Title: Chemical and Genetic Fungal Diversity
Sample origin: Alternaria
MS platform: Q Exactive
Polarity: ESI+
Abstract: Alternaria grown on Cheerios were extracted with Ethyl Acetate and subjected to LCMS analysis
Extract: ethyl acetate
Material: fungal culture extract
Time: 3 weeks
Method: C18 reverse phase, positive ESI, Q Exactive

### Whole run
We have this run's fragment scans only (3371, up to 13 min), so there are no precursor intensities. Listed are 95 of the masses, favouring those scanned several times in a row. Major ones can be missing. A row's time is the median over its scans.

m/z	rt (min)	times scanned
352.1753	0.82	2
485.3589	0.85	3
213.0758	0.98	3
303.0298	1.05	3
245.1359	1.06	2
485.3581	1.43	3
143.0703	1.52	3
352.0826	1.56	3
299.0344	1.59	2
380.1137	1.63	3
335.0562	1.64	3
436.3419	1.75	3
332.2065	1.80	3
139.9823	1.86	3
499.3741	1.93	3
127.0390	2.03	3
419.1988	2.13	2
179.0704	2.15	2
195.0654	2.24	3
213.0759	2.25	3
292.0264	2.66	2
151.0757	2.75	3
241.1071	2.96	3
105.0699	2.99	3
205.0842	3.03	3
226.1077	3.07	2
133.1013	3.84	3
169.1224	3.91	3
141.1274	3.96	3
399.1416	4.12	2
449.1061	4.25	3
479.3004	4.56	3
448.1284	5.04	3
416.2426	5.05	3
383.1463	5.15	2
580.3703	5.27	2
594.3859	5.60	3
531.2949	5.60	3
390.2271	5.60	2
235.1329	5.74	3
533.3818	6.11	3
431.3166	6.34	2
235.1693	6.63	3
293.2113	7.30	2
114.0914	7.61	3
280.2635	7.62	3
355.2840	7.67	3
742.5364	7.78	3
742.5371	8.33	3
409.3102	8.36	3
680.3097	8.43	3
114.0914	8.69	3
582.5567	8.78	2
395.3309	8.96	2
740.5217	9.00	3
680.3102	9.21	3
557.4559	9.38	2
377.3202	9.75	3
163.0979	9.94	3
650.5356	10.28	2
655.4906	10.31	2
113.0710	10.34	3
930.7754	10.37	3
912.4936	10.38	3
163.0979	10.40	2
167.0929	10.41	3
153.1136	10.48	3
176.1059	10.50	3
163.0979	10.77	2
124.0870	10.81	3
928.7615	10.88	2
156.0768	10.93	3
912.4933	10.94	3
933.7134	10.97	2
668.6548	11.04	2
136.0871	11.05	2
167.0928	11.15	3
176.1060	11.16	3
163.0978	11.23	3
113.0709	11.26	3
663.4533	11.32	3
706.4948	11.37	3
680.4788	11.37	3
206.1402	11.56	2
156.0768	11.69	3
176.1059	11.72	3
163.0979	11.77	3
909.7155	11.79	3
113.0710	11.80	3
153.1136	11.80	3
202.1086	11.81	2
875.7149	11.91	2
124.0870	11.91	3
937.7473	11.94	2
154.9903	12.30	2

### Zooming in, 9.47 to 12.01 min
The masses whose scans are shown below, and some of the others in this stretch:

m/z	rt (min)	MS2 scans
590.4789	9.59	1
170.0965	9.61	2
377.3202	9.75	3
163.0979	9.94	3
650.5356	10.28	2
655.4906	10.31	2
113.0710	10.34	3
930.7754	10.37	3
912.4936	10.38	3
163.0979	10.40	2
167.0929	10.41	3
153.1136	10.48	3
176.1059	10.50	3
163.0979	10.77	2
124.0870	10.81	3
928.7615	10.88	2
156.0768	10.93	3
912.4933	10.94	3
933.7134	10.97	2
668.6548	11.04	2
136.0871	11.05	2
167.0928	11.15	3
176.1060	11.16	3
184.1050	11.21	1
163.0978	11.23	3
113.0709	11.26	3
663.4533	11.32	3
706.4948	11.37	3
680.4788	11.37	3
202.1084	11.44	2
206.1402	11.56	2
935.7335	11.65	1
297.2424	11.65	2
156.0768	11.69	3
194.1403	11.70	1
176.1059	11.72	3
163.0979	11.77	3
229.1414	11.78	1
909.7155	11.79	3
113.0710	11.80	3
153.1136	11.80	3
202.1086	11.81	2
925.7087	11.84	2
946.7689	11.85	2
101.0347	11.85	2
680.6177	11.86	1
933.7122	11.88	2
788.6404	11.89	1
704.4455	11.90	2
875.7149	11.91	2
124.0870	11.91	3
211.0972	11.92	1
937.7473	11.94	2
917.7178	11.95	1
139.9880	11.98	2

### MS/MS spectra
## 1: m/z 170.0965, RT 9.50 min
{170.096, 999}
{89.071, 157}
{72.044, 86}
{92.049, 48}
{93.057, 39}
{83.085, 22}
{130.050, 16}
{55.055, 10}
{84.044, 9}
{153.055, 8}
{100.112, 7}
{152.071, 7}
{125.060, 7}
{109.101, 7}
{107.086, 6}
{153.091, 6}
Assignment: The ion is C12H12N+.

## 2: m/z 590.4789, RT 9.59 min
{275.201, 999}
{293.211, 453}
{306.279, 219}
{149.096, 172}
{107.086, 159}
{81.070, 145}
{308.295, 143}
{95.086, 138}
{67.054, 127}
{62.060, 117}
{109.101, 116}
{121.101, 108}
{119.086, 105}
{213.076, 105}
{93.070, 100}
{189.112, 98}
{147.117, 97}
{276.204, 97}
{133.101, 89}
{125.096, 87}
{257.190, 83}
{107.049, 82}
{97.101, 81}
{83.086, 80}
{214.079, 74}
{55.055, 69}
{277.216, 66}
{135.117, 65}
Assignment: Best ion formula, uncertain: C36H64NO5+. This scan alone may not settle the call.
Peak formulas, by exact mass: 55.055 C4H7+; 67.054 C5H7+; 81.070 C6H9+; 83.086 C6H11+; 93.070 C7H9+; 95.086 C7H11+; 97.101 C7H13+; 107.049 C7H7O+; 107.086 C8H11+; 109.101 C8H13+; 119.086 C9H11+; 121.101 C9H13+; 125.096 C8H13O+; 133.101 C10H13+; 135.117 C10H15+; 147.117 C11H15+; 149.096 C10H13O+; 189.112 C9H17O4+; 213.076 C10H13O5+; 257.190 C18H25O+; 275.201 C18H27O2+; 277.216 C18H29O2+; 293.211 C18H29O3+; 306.279 C20H36NO+; 308.295 C20H38NO+

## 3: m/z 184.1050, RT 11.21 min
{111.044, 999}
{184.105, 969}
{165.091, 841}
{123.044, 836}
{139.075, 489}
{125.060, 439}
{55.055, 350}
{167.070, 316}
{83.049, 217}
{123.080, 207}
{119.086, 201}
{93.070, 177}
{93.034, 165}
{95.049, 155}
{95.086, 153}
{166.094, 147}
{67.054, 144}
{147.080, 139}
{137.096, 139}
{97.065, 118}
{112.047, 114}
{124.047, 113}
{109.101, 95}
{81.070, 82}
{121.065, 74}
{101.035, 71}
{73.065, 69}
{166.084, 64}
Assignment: Likely formula C10H14O3 ([M+H]+, ion C10H15O3+). What was isolated is the M+1 isotope of that ion.

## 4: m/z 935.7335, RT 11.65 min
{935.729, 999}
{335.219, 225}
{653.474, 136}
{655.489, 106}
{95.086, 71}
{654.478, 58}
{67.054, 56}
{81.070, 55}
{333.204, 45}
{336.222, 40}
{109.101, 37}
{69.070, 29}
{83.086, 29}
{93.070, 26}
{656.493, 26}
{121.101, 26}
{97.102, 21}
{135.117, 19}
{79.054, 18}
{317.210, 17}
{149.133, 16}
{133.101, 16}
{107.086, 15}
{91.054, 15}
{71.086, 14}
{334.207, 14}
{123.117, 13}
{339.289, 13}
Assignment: Best ion formula, uncertain: C57H100NaO8+.
Peak formulas, by exact mass: 67.054 C5H7+; 69.070 C5H9+; 71.086 C5H11+; 79.054 C6H7+; 81.070 C6H9+; 83.086 C6H11+; 91.054 C7H7+; 93.070 C7H9+; 95.086 C7H11+; 97.102 C7H13+; 107.086 C8H11+; 109.101 C8H13+; 121.101 C9H13+; 123.117 C9H15+; 133.101 C10H13+; 135.117 C10H15+; 149.133 C11H17+; 317.210 C18H30NaO3+; 333.204 C18H30NaO4+; 335.219 C18H32NaO4+; 339.289 C21H39O3+; 653.474 C39H66NaO6+; 655.489 C39H68NaO6+; 935.729 C57H100NaO8+ (precursor)

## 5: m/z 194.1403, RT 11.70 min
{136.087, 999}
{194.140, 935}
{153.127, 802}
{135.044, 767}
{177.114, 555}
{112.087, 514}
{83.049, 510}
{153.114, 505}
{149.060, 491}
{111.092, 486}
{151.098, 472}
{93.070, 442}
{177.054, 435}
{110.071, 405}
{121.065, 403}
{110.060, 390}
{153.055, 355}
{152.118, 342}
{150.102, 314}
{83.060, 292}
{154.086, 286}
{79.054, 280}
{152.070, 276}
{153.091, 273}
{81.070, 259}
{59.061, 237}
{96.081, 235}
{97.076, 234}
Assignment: Best ion formula, uncertain: C9H16N5+. This scan alone may not settle the call.
Peak formulas, by exact mass: 59.061 C2H7N2+; 79.054 C6H7+; 81.070 C6H9+; 83.060 C4H7N2+; 96.081 C6H10N+; 97.076 C5H9N2+; 110.071 C5H8N3+; 111.092 C6H11N2+; 112.087 C5H10N3+; 136.087 C7H10N3+; 150.102 C8H12N3+; 151.098 C7H11N4+; 152.118 C8H14N3+; 153.114 C7H13N4+; 194.140 C9H16N5+ (precursor)

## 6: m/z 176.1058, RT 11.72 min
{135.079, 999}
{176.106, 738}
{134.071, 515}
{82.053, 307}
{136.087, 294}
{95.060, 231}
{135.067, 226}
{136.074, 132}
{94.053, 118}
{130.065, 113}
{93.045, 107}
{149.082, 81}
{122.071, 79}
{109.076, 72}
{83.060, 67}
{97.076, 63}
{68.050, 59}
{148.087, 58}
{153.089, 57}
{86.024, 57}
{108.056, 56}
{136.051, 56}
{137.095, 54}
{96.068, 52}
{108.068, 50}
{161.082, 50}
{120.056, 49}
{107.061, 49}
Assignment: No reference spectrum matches. No confident formula. Precursor loses C2H6O to 130.065. Fragments with one fitting formula: 149.082 C7H9N4+, 148.087 C8H10N3+, 136.087 C7H10N3+, 135.067 C6H7N4+, 134.071 C7H8N3+, 130.065 C9H8N+, 122.071 C6H8N3+, 109.076 C6H9N2+, 108.056 C5H6N3+, 68.050 C4H6N+.

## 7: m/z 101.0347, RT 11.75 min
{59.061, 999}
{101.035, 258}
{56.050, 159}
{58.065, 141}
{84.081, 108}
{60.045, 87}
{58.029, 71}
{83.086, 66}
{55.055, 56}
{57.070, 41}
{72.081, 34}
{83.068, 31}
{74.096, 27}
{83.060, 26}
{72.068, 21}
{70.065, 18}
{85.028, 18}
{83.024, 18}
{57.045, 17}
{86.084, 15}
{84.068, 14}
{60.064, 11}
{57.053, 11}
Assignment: Likely formula C3H4N2O2 ([M+H]+, ion C3H5N2O2+). Much of the strong signal is not assigned to this ion.

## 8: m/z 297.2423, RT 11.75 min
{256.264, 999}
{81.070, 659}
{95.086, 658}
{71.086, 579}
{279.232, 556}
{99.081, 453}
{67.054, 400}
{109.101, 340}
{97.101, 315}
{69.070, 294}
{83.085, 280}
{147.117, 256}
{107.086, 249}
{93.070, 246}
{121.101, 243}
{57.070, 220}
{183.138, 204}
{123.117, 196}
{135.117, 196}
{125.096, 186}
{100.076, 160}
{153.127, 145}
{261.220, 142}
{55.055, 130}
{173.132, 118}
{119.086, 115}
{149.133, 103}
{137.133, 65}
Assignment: The ion is C18H33O3+.
Peak formulas, by exact mass: 55.055 C4H7+; 57.070 C4H9+; 67.054 C5H7+; 69.070 C5H9+; 71.086 C5H11+; 81.070 C6H9+; 83.085 C6H11+; 93.070 C7H9+; 95.086 C7H11+; 97.101 C7H13+; 99.081 C6H11O+; 107.086 C8H11+; 109.101 C8H13+; 119.086 C9H11+; 121.101 C9H13+; 123.117 C9H15+; 125.096 C8H13O+; 135.117 C10H15+; 137.133 C10H17+; 147.117 C11H15+; 149.133 C11H17+; 153.127 C10H17O+; 183.138 C11H19O2+; 261.220 C18H29O+; 279.232 C18H31O2+

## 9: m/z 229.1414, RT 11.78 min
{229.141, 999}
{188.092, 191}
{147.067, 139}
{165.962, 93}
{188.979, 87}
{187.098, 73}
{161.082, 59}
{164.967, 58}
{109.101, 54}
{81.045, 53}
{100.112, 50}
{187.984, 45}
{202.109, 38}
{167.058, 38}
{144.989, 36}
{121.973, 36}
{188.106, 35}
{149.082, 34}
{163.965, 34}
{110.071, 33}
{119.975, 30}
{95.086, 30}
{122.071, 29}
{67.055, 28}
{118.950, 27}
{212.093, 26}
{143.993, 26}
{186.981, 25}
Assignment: Best ion formula, uncertain: C10H22NaO4+. Another ion of the same compound would help confirm this.

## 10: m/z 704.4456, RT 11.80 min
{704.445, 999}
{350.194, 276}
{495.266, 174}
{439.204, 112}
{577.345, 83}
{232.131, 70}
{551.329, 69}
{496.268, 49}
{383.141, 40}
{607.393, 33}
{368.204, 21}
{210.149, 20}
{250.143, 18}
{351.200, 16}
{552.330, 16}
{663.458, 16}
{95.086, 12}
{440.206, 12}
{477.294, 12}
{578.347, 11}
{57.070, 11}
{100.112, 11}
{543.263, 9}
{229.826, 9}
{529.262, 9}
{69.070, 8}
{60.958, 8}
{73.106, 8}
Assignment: Likely formula C36H63N3O9 ([M+Na]+, ion C36H63N3NaO9+). Class: Peptidomimetics.
Peak formulas, by exact mass: 95.086 C7H11+; 210.149 C12H20NO2+; 232.131 C12H19NNaO2+; 350.194 C17H29NNaO5+; 439.204 C19H32N2NaO8+; 477.294 C24H42N2NaO6+; 495.266 C23H40N2NaO8+; 551.329 C27H48N2NaO8+; 577.345 C29H50N2NaO8+; 704.445 C36H63N3NaO9+ (precursor)
Ranked candidates for C36H63N3O9 [M+Na]+: 0.22 Enniatin A, CCC(C)C1C(=O)OC(C(C)C)C(=O)N(C)C(C(C)CC)C(=O)OC(C(C)C)C(=O)N(C)C(C(C)CC)C(=O)OC(C(C)C)C(=O)N1C; 0.07 Enniatin A2, CCC(C)C1C(=O)OC(C(C)C)C(=O)N(C)C(C(C)CC)C(=O)OC(C(C)C)C(=O)N(C)C(CC(C)C)C(=O)OC(C(C)C)C(=O)N1C; 0.05 Enniatin C, CC(C)CC1C(=O)OC(C(C)C)C(=O)N(C)C(CC(C)C)C(=O)OC(C(C)C)C(=O)N(C)C(CC(C)C)C(=O)OC(C(C)C)C(=O)N1C; 0.03 CCCCC1C(=O)OC(C(C)C)C(=O)N(C)C(C(C)CC)C(=O)OC(C(C)C)C(=O)N(C)C(C(C)CC)C(=O)OC(C(C)C)C(=O)N1C (in silico); 0.63 not listed

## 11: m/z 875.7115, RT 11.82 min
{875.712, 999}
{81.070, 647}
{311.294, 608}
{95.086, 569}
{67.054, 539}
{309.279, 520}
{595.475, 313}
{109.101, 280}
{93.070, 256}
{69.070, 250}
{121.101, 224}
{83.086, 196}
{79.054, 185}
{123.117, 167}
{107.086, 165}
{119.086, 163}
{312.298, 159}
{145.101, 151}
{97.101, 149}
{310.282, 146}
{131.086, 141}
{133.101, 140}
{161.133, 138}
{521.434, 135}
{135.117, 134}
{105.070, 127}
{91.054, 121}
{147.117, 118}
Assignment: Best ion formula, uncertain: C55H96NaO6+. Another ion of the same compound would help confirm this.
Peak formulas, by exact mass: 67.054 C5H7+; 69.070 C5H9+; 79.054 C6H7+; 81.070 C6H9+; 83.086 C6H11+; 91.054 C7H7+; 93.070 C7H9+; 95.086 C7H11+; 97.101 C7H13+; 105.070 C8H9+; 107.086 C8H11+; 109.101 C8H13+; 119.086 C9H11+; 121.101 C9H13+; 123.117 C9H15+; 131.086 C10H11+; 133.101 C10H13+; 135.117 C10H15+; 145.101 C11H13+; 147.117 C11H15+; 161.133 C12H17+; 309.279 C20H37O2+; 311.294 C20H39O2+; 521.434 C34H58NaO2+; 875.712 C55H96NaO6+ (precursor)

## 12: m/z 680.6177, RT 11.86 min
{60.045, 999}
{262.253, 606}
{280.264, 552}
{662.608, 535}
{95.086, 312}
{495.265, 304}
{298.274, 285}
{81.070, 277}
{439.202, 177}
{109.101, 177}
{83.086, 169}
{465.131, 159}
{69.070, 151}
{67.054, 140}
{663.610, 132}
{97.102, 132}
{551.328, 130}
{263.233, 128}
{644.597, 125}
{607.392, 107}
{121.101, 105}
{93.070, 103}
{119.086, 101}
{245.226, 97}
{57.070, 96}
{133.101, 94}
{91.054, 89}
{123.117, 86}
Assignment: Likely formula C42H81NO5 ([M+H]+, ion C42H82NO5+).
Peak formulas, by exact mass: 57.070 C4H9+; 60.045 C2H6NO+; 67.054 C5H7+; 69.070 C5H9+; 81.070 C6H9+; 83.086 C6H11+; 91.054 C7H7+; 93.070 C7H9+; 95.086 C7H11+; 97.102 C7H13+; 109.101 C8H13+; 119.086 C9H11+; 121.101 C9H13+; 123.117 C9H15+; 133.101 C10H13+; 245.226 C18H29+; 262.253 C18H32N+; 280.264 C18H34NO+; 298.274 C18H36NO2+; 644.597 C42H78NO3+; 662.608 C42H80NO4+

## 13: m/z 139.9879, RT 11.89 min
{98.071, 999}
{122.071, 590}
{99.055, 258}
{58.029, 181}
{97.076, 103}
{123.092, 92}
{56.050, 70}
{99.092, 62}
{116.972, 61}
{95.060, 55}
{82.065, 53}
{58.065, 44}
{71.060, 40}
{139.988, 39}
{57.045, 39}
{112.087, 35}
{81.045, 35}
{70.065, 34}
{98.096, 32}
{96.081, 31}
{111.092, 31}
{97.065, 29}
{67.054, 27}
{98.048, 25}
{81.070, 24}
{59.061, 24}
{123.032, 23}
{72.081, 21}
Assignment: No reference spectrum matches. No confident formula.

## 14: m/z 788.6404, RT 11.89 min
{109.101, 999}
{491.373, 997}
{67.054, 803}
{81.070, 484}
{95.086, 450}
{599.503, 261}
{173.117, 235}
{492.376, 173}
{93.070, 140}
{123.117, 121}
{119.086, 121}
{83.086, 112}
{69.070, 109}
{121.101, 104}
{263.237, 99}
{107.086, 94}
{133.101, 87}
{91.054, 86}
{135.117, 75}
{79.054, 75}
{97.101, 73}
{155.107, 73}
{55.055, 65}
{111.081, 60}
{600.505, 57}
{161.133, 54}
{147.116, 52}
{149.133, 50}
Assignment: Likely formula C48H82O7 ([M+NH4]+, ion C48H86NO7+).
Peak formulas, by exact mass: 55.055 C4H7+; 67.054 C5H7+; 69.070 C5H9+; 79.054 C6H7+; 81.070 C6H9+; 83.086 C6H11+; 91.054 C7H7+; 93.070 C7H9+; 95.086 C7H11+; 97.101 C7H13+; 107.086 C8H11+; 109.101 C8H13+; 111.081 C7H11O+; 119.086 C9H11+; 121.101 C9H13+; 123.117 C9H15+; 133.101 C10H13+; 135.117 C10H15+; 147.116 C11H15+; 149.133 C11H17+; 155.107 C9H15O2+; 161.133 C12H17+; 173.117 C9H17O3+; 263.237 C18H31O+; 491.373 C30H51O5+; 599.503 C39H67O4+

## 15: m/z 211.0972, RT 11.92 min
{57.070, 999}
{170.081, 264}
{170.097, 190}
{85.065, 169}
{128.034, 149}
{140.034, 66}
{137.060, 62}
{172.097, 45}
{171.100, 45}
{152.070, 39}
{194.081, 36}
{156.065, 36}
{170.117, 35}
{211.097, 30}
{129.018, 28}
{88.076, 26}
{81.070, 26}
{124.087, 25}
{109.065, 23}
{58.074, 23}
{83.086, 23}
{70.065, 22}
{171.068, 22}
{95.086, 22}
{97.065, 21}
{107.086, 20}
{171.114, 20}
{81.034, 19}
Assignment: Best ion formula, uncertain: C11H15O4+.
Peak formulas, by exact mass: 57.070 C4H9+; 85.065 C5H9O+; 137.060 C8H9O2+; 211.097 C11H15O4+ (precursor)

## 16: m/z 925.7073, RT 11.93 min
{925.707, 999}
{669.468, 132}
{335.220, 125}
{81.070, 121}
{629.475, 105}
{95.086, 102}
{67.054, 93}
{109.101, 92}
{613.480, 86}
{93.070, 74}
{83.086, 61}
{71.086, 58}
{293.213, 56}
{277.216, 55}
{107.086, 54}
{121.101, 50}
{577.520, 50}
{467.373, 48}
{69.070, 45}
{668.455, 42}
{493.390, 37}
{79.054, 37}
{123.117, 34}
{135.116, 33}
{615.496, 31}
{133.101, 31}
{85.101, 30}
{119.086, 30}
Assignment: Best ion formula, uncertain: C55H98NaO9+.
Peak formulas, by exact mass: 67.054 C5H7+; 69.070 C5H9+; 71.086 C5H11+; 79.054 C6H7+; 81.070 C6H9+; 83.086 C6H11+; 85.101 C6H13+; 93.070 C7H9+; 95.086 C7H11+; 107.086 C8H11+; 109.101 C8H13+; 119.086 C9H11+; 121.101 C9H13+; 123.117 C9H15+; 133.101 C10H13+; 135.116 C10H15+; 277.216 C18H29O2+; 335.220 C18H32NaO4+; 467.373 C28H51O5+; 493.390 C30H53O5+; 577.520 C37H69O4+; 613.480 C37H66NaO5+; 615.496 C37H68NaO5+; 629.475 C37H66NaO6+; 669.468 C39H66NaO7+; 925.707 C55H98NaO9+ (precursor)

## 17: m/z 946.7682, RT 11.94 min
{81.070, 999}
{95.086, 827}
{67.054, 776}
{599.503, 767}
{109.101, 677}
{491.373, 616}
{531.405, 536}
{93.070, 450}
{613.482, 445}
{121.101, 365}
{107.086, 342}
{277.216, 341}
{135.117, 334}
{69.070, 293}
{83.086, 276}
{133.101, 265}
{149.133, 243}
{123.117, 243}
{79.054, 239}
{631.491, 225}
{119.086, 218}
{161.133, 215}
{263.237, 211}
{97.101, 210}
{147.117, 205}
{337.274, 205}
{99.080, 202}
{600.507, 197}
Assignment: Best ion formula, uncertain: C57H104NO9+.
Peak formulas, by exact mass: 67.054 C5H7+; 69.070 C5H9+; 79.054 C6H7+; 81.070 C6H9+; 83.086 C6H11+; 93.070 C7H9+; 95.086 C7H11+; 97.101 C7H13+; 99.080 C6H11O+; 107.086 C8H11+; 109.101 C8H13+; 119.086 C9H11+; 121.101 C9H13+; 123.117 C9H15+; 133.101 C10H13+; 135.117 C10H15+; 147.117 C11H15+; 149.133 C11H17+; 161.133 C12H17+; 263.237 C18H31O+; 277.216 C18H29O2+; 337.274 C21H37O3+; 491.373 C30H51O5+; 531.405 C33H55O5+; 599.503 C39H67O4+; 613.482 C39H65O5+; 631.491 C39H67O6+

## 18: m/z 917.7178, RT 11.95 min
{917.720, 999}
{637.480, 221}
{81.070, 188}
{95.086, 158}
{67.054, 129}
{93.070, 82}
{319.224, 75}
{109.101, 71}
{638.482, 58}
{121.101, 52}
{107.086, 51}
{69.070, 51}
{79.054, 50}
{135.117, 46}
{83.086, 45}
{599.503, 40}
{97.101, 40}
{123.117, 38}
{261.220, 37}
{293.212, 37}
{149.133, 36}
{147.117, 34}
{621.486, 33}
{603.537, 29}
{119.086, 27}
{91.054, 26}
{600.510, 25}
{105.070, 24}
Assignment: Likely formula C57H98O7 ([M+Na]+, ion C57H98NaO7+).
Peak formulas, by exact mass: 67.054 C5H7+; 69.070 C5H9+; 79.054 C6H7+; 81.070 C6H9+; 83.086 C6H11+; 91.054 C7H7+; 93.070 C7H9+; 95.086 C7H11+; 97.101 C7H13+; 105.070 C8H9+; 107.086 C8H11+; 109.101 C8H13+; 119.086 C9H11+; 121.101 C9H13+; 123.117 C9H15+; 135.117 C10H15+; 147.117 C11H15+; 149.133 C11H17+; 261.220 C18H29O+; 293.212 C18H29O3+; 319.224 C18H32NaO3+; 599.503 C39H67O4+; 621.486 C39H66NaO4+; 637.480 C39H66NaO5+; 917.720 C57H98NaO7+ (precursor)

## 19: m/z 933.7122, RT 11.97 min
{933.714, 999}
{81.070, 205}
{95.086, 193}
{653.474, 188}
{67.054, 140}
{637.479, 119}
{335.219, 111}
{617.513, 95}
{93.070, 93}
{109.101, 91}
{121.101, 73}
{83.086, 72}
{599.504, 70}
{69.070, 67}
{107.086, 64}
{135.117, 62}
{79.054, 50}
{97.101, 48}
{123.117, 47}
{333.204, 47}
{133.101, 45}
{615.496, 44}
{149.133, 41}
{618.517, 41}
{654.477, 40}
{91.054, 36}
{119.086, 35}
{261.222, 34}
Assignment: Best ion formula, uncertain: C57H98NaO8+.
Peak formulas, by exact mass: 67.054 C5H7+; 69.070 C5H9+; 79.054 C6H7+; 81.070 C6H9+; 83.086 C6H11+; 91.054 C7H7+; 93.070 C7H9+; 95.086 C7H11+; 97.101 C7H13+; 107.086 C8H11+; 109.101 C8H13+; 119.086 C9H11+; 121.101 C9H13+; 123.117 C9H15+; 133.101 C10H13+; 135.117 C10H15+; 149.133 C11H17+; 261.222 C18H29O+; 333.204 C18H30NaO4+; 335.219 C18H32NaO4+; 599.504 C39H67O4+; 615.496 C37H68NaO5+; 637.479 C39H66NaO5+; 653.474 C39H66NaO6+; 933.714 C57H98NaO8+ (precursor)

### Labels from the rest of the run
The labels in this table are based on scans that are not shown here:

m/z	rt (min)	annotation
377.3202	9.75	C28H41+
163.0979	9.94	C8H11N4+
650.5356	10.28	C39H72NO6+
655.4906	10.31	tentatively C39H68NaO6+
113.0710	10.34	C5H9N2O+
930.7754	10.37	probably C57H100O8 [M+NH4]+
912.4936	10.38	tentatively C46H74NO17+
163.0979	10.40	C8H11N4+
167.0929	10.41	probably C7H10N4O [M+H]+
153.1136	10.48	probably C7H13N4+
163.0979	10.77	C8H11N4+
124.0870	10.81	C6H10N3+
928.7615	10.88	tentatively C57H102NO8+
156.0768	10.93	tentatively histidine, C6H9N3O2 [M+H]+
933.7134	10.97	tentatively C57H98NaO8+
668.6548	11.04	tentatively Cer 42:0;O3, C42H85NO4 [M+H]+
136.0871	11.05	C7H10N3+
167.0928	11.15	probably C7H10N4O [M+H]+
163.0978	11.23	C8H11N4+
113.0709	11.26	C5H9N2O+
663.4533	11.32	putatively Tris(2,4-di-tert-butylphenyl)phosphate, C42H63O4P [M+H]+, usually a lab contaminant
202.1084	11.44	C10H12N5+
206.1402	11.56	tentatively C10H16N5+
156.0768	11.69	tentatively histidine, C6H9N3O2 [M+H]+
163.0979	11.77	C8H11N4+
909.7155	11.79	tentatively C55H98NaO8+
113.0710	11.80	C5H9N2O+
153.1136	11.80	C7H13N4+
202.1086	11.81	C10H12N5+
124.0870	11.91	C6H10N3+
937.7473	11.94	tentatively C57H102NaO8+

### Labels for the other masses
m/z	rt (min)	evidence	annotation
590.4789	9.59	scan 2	tentatively C36H64NO5+
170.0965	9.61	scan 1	probably C12H12N+
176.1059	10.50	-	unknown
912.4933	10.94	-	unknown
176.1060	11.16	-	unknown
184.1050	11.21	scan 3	perhaps an isotope peak of C10H15O3+
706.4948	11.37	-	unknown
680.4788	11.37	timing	probably [M+NH4]+ of the molecule that gives 663.4533 (putatively Tris(2,4-di-tert-butylphenyl)phosphate), usually a lab contaminant
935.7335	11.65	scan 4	tentatively C57H100NaO8+
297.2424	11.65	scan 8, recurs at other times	C18H33O3+ (perhaps background, or a peak's tail)
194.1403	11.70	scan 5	tentatively C9H16N5+
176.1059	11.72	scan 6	unknown
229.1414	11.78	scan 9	tentatively C10H22NaO4+
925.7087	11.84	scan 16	tentatively C55H98NaO9+
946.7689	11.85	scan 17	tentatively C57H104NO9+
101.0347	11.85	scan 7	probably C3H4N2O2 [M+H]+ (the spectrum may be mixed)
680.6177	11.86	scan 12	probably C42H81NO5 [M+H]+
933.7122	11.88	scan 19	tentatively C57H98NaO8+
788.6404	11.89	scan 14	probably C48H82O7 [M+NH4]+
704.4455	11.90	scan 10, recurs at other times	probably C36H63N3O9 [M+Na]+ (perhaps background, or a peak's tail)
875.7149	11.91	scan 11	tentatively C55H96NaO6+
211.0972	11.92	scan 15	tentatively C11H15O4+
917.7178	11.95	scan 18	probably C57H98O7 [M+Na]+
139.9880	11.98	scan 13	unknown

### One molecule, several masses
- At 11.32 min, 2 masses probably come from one molecule, putatively Tris(2,4-di-tert-butylphenyl)phosphate (C42H63O4P), usually a lab contaminant: 663.4533 [M+H]+ and 680.4788 [M+NH4]+.